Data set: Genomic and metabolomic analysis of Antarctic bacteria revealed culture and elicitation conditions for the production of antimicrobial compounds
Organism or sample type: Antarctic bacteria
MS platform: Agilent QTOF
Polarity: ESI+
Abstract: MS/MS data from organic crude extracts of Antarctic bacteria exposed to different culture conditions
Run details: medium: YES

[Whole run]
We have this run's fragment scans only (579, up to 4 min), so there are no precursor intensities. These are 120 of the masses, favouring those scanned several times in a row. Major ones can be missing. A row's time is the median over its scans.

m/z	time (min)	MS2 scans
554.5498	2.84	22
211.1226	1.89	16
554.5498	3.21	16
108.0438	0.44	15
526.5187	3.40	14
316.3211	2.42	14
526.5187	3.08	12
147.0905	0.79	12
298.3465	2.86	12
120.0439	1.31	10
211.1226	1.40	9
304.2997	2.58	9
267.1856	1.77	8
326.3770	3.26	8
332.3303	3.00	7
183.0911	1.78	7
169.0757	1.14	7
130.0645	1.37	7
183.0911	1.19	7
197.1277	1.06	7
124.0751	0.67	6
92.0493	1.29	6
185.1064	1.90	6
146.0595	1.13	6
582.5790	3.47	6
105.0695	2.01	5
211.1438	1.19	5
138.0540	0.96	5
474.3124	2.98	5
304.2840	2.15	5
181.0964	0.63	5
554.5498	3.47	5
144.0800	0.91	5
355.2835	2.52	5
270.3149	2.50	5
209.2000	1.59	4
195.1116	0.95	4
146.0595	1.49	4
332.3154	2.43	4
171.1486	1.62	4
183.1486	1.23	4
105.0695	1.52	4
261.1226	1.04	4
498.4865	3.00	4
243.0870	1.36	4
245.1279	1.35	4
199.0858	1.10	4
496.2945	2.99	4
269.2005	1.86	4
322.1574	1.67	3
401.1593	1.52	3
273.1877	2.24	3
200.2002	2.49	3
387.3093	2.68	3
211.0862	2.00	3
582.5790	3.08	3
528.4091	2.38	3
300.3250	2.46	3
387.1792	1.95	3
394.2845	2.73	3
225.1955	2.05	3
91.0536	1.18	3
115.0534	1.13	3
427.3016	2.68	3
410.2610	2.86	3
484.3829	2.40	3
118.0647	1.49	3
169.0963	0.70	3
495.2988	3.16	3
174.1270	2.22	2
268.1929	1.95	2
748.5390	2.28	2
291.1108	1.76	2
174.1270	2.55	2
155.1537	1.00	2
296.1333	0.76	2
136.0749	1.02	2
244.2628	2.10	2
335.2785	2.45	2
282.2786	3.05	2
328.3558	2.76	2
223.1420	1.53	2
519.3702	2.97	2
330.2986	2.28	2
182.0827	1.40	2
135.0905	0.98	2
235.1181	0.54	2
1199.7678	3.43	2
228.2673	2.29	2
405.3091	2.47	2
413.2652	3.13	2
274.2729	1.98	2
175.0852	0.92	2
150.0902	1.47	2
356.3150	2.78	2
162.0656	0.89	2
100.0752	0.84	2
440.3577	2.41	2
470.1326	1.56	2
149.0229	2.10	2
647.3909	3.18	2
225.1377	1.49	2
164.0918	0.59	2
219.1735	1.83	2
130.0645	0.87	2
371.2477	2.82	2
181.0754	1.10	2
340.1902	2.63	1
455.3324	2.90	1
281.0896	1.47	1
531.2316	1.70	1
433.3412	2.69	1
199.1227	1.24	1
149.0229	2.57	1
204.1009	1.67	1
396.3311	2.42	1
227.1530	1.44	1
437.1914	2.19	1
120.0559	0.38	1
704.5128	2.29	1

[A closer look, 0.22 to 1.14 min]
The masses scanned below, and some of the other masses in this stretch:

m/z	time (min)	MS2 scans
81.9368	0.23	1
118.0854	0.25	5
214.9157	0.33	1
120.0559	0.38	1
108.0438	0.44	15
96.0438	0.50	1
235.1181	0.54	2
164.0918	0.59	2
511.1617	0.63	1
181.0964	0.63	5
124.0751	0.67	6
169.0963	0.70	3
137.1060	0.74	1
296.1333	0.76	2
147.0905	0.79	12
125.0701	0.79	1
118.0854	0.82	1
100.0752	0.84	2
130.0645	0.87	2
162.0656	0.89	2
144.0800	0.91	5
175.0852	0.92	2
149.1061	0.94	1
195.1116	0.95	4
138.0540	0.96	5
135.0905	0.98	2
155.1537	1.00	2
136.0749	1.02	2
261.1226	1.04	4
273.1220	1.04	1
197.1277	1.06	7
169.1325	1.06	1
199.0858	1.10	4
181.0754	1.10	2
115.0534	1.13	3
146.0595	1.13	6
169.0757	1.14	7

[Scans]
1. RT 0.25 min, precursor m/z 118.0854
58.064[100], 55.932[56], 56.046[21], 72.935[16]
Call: Ion formula C5H12NO2+; adduct and structure open. (p = 0.99).
Annotated peaks:
58.064 C3H8N+ loss of C2H4O2

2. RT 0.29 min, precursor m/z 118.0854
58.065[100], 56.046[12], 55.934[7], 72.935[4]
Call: Ion formula C5H12NO2+; adduct and structure open. (p = 0.98).
Annotated peaks:
58.065 C3H8N+ loss of C2H4O2

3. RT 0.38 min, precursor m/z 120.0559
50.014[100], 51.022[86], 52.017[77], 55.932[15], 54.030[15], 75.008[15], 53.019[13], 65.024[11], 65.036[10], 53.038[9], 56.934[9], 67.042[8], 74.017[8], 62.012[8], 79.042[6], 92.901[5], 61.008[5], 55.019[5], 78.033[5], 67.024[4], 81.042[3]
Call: Ion formula C6H6N3+; adduct and structure open. (p = 1.00).
Annotated peaks:
51.022 C4H3+ loss of C2H3N3
52.017 C3H2N+ loss of C3H4N2
53.038 C4H5+ loss of C2HN3
78.033 C5H4N+ loss of CH2N2

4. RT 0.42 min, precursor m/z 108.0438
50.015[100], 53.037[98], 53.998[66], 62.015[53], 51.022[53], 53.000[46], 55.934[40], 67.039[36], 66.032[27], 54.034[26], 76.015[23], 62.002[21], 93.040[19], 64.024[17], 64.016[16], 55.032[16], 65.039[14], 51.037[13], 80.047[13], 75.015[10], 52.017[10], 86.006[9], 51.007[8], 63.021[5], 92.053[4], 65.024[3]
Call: C6H6NO+; most likely C6H5NO as [M+H]+. No structure assigned. (p = 0.92).
Annotated peaks:
51.022 C4H3+ loss of C2H3NO
52.017 C3H2N+ loss of C3H4O
53.037 C4H5+ loss of C2HNO
53.998 C2NO+ loss of C4H6
54.034 C3H4N+ loss of C3H2O
62.002 C4N+ loss of C2H6O
65.039 C5H5+ loss of HNCO

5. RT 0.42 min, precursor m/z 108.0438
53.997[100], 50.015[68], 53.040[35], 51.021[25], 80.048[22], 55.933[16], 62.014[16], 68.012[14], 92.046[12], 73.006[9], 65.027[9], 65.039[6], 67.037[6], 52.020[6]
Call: Ion formula C6H6NO+; adduct and structure open. (p = 0.97).
Annotated peaks:
53.040 C4H5+ loss of C2HNO
53.997 C2NO+ loss of C4H6
65.039 C5H5+ loss of HNCO
68.012 C3H2NO+ loss of C3H4
80.048 C5H6N+ loss of CO

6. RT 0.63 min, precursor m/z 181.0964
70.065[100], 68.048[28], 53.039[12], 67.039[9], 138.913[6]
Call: Ion formula C9H13N2O2+; adduct and structure open. (p = 0.99).
Annotated peaks:
53.039 C4H5+
68.048 C4H6N+
70.065 C4H8N+

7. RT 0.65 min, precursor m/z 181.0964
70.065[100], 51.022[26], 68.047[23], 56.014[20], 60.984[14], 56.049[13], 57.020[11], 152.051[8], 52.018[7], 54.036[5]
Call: Ion formula C9H13N2O2+; adduct and structure open. (p = 0.99).
Annotated peaks:
51.022 C4H3+
52.018 C3H2N+
56.014 C2H2NO+
56.049 C3H6N+
70.065 C4H8N+

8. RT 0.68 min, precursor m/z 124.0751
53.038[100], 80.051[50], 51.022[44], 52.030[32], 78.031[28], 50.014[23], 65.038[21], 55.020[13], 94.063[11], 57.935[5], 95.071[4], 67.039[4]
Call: C7H10NO+; most likely C7H9NO as [M+H]+. No structure assigned. (p = 0.94). Likely class: Pyridines and derivatives.
Annotated peaks:
51.022 C4H3+ loss of C3H7NO
53.038 C4H5+ loss of C3H5NO
65.038 C5H5+ loss of C2H5NO
80.051 C5H6N+ loss of C2H4O

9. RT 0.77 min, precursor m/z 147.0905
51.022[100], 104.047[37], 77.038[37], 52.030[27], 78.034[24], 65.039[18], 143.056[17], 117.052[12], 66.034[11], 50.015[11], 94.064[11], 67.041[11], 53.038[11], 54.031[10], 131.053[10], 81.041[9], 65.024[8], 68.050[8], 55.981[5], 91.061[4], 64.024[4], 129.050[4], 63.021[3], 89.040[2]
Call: C9H11N2+; most likely C9H10N2 as [M+H]+. No structure assigned. (p = 0.95).
Possible structures for C9H10N2 [M+H]+ (probability):
0.34 Dimethylbenzimidazole, Cc1cc2nc[nH]c2cc1C
0.07 Myosmine, c1cncc(C2=NCCC2)c1
0.04 3-phenyl-2,3-dihydro-1H-pyrazole, C1=CC(c2ccccc2)NN1
0.55 not listed
Annotated peaks:
51.022 C4H3+ loss of C5H8N2
53.038 C4H5+ loss of C5H6N2
65.039 C5H5+ loss of C4H6N2
66.034 C4H4N+ loss of C5H7N
68.050 C4H6N+ loss of C5H5N
77.038 C6H5+ loss of C3H6N2
78.034 C5H4N+ loss of C4H7N
94.064 C6H8N+ loss of C3H3N

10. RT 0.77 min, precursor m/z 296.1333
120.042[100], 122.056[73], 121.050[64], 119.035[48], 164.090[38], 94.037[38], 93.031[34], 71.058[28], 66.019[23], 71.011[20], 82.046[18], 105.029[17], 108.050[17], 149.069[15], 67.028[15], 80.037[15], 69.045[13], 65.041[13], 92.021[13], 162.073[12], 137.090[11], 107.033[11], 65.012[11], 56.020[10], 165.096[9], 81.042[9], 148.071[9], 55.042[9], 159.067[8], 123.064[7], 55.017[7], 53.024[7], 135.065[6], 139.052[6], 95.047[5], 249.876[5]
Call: N6,N6-Dimethyladenosine, CN(C)c1ncnc2c1ncn2C1OC(CO)C(O)C1O; C12H17N5O4, [M+H]+. No standard was run. (p = 0.99).
Possible structures for C12H17N5O4 [M+H]+ (probability):
0.99 N6,N6-Dimethyladenosine, CN(C)c1ncnc2c1ncn2C1OC(CO)C(O)C1O
0.01 not listed
Annotated peaks:
55.017 C3H3O+
65.012 C3HN2+
67.028 C3H3N2+
69.045 C3H5N2+
105.029 C2H5N2O3+
107.033 C3H7O4+
119.035 C5H3N4+
123.064 C4H11O4+
148.071 C4H10N3O3+
159.067 C8H7N4+

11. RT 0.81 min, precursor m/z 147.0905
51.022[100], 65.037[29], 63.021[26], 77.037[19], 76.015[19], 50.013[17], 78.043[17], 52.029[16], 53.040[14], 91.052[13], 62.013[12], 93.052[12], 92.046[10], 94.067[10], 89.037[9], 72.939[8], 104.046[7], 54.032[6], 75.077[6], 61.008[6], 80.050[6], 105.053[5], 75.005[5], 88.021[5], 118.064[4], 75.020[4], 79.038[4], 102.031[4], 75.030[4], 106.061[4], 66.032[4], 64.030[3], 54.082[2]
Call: C9H11N2+; most likely C9H10N2 as [M+H]+. No structure assigned. (p = 0.94).
Possible structures for C9H10N2 [M+H]+ (probability):
0.34 Dimethylbenzimidazole, Cc1cc2nc[nH]c2cc1C
0.08 2,6-dimethyl-1H-benzimidazole, Cc1ccc2nc(C)[nH]c2c1
0.58 not listed
Annotated peaks:
51.022 C4H3+ loss of C5H8N2
53.040 C4H5+ loss of C5H6N2
54.032 C3H4N+ loss of C6H7N
63.021 C5H3+ loss of C4H8N2
65.037 C5H5+ loss of C4H6N2
77.037 C6H5+ loss of C3H6N2
80.050 C5H6N+ loss of C4H5N
89.037 C7H5+ loss of C2H6N2
91.052 C7H7+ loss of C2H4N2
118.064 C8H8N+ loss of CH3N

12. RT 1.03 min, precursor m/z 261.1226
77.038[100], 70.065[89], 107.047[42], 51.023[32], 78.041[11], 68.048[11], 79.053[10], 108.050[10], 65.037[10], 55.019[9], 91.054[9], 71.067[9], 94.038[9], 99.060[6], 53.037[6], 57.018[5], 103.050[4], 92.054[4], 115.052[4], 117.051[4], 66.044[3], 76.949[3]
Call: [M+H]+ of C14H16N2O3: cyclo(tyrosyl-prolyl), O=C1NC(Cc2ccc(O)cc2)C(=O)N2CCCC12, or an isomer much like it. (p = 0.91). Likely class: Carboxylic acids and derivatives.
Annotated peaks:
51.023 C4H3+
53.037 C4H5+
55.019 C3H3O+
65.037 C5H5+
68.048 C4H6N+
70.065 C4H8N+
77.038 C6H5+
79.053 C6H7+
91.054 C7H7+
103.050 C3H7N2O2+
107.047 C7H7O+

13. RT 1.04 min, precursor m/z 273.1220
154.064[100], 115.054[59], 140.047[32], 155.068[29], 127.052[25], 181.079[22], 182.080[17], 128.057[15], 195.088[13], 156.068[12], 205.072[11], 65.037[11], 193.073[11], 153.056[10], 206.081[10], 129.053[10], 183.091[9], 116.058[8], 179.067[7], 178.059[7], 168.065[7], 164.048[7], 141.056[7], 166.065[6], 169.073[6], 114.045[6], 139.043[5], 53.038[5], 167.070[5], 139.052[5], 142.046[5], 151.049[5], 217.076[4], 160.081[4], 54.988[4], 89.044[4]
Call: C15H17N2O3+; most likely C15H16N2O3 as [M+H]+. No structure assigned. (p = 0.90).
Possible structures for C15H16N2O3 [M+H]+ (probability):
0.11 OCC(O)C(O)Cc1nccc2c1[nH]c1ccccc12 (in silico)
0.03 4-(9H-Pyrido[3,4-b]indol-1-yl)-1,2,4-butanetriol, OCC(O)CC(O)c1nccc2c1[nH]c1ccccc12
0.86 not listed
Annotated peaks:
53.038 C4H5+
115.054 C9H7+
127.052 C10H7+
129.053 C6H9O3+
139.052 C11H7+
151.049 C7H7N2O2+
154.064 C11H8N+
166.065 C12H8N+
167.070 C9H11O3+
168.065 C8H10NO3+
182.080 C9H12NO3+ loss of C6H5N
183.091 C12H11N2+ loss of C3H6O3
206.081 C11H12NO3+ loss of C4H5N

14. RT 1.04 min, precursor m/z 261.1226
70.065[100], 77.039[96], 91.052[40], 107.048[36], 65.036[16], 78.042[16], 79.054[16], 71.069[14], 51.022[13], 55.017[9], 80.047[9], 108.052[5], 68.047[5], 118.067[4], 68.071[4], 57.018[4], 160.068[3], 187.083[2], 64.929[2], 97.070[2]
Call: [M+H]+ of C14H16N2O3: cyclo(tyrosyl-prolyl), O=C1NC(Cc2ccc(O)cc2)C(=O)N2CCCC12, or an isomer much like it. (p = 0.92). Likely class: Carboxylic acids and derivatives.
Annotated peaks:
51.022 C4H3+
55.017 C3H3O+
70.065 C4H8N+
77.039 C6H5+
79.054 C6H7+
107.048 C7H7O+

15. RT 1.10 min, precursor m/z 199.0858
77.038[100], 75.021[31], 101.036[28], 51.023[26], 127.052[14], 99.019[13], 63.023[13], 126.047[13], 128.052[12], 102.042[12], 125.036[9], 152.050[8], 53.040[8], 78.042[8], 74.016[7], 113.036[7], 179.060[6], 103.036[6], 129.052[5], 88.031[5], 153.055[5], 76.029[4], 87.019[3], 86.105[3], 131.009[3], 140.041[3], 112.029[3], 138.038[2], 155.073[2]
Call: Ion formula C12H11N2O+; adduct and structure open. Another ion of the same compound would help confirm this. (p = 0.94).
Annotated peaks:
51.023 C4H3+
63.023 C5H3+
77.038 C6H5+
127.052 C10H7+ loss of C2H4N2O
152.050 C11H6N+ loss of CH5NO

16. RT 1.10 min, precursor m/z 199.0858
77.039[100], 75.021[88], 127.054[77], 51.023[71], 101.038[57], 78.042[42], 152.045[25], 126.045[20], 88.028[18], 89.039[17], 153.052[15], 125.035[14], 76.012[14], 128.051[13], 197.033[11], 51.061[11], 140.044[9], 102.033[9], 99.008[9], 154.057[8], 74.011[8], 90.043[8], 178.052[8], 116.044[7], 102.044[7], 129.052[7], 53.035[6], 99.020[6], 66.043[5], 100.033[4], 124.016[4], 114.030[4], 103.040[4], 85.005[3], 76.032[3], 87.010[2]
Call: C12H11N2O+; most likely C12H10N2O as [M+H]+. No structure assigned. (p = 0.97).
Annotated peaks:
51.023 C4H3+
77.039 C6H5+
89.039 C7H5+
101.038 C8H5+ loss of C4H6N2O
102.033 C7H4N+ loss of C5H7NO
127.054 C10H7+ loss of C2H4N2O

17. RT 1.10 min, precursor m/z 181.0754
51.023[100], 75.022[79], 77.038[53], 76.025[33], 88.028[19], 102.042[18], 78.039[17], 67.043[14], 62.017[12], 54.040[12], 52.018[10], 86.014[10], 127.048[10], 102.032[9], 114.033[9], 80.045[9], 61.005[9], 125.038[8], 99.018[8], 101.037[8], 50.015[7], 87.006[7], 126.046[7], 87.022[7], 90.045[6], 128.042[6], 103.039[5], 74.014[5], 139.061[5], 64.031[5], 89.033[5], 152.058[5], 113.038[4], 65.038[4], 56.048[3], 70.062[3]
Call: Ion formula C12H9N2+; adduct and structure open. May be an in-source fragment. (p = 0.96).
Annotated peaks:
51.023 C4H3+
52.018 C3H2N+
65.038 C5H5+
77.038 C6H5+
102.032 C7H4N+ loss of C5H5N
113.038 C9H5+ loss of C3H4N2

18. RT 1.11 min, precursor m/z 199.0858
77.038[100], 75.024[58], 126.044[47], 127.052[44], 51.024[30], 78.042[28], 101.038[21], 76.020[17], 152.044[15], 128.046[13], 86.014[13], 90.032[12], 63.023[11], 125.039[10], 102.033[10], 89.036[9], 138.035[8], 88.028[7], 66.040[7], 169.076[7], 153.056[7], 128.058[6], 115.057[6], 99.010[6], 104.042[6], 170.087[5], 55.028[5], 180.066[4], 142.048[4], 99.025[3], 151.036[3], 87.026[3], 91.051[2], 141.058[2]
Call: C12H11N2O+; most likely C12H10N2O as [M+H]+. No structure assigned. (p = 0.96).
Annotated peaks:
51.024 C4H3+
55.028 C2H3N2+
63.023 C5H3+
77.038 C6H5+
90.032 C6H4N+
101.038 C8H5+ loss of C4H6N2O
102.033 C7H4N+ loss of C5H7NO
169.076 C11H9N2+ loss of CH2O

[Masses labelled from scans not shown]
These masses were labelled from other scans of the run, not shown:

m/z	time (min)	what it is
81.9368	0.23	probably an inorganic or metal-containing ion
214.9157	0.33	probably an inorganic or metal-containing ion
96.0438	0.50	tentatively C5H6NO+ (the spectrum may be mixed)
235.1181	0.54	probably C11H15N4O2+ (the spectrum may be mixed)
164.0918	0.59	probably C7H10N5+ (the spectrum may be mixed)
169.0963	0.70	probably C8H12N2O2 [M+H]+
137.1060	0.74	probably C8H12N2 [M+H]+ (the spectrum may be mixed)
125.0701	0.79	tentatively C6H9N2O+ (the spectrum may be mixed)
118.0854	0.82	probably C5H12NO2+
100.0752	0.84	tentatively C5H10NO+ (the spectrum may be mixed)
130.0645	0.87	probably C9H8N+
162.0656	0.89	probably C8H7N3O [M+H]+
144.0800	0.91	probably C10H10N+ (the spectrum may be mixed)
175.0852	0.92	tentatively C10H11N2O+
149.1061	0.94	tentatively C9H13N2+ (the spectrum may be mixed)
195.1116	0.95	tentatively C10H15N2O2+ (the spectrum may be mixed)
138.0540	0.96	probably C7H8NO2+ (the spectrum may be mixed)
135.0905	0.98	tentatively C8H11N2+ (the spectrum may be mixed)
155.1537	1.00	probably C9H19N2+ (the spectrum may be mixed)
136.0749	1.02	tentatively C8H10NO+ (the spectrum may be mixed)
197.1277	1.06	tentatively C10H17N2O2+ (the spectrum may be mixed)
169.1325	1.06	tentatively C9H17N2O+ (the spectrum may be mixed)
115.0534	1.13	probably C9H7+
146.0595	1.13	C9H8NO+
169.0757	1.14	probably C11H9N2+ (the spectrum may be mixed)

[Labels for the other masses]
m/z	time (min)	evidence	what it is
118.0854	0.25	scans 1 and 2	C5H12NO2+
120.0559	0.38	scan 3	C6H6N3+
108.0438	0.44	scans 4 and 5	probably C6H5NO [M+H]+
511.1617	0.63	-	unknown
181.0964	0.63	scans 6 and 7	C9H13N2O2+
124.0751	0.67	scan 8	probably C7H9NO [M+H]+
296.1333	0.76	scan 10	N6,N6-Dimethyladenosine, C12H17N5O4 [M+H]+
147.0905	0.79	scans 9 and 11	probably C9H10N2 [M+H]+
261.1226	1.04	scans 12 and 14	cyclo(tyrosyl-prolyl) or an isomer, C14H16N2O3 [M+H]+
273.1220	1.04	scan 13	probably C15H16N2O3 [M+H]+
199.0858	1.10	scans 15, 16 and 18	probably C12H10N2O [M+H]+
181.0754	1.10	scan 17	C12H9N2+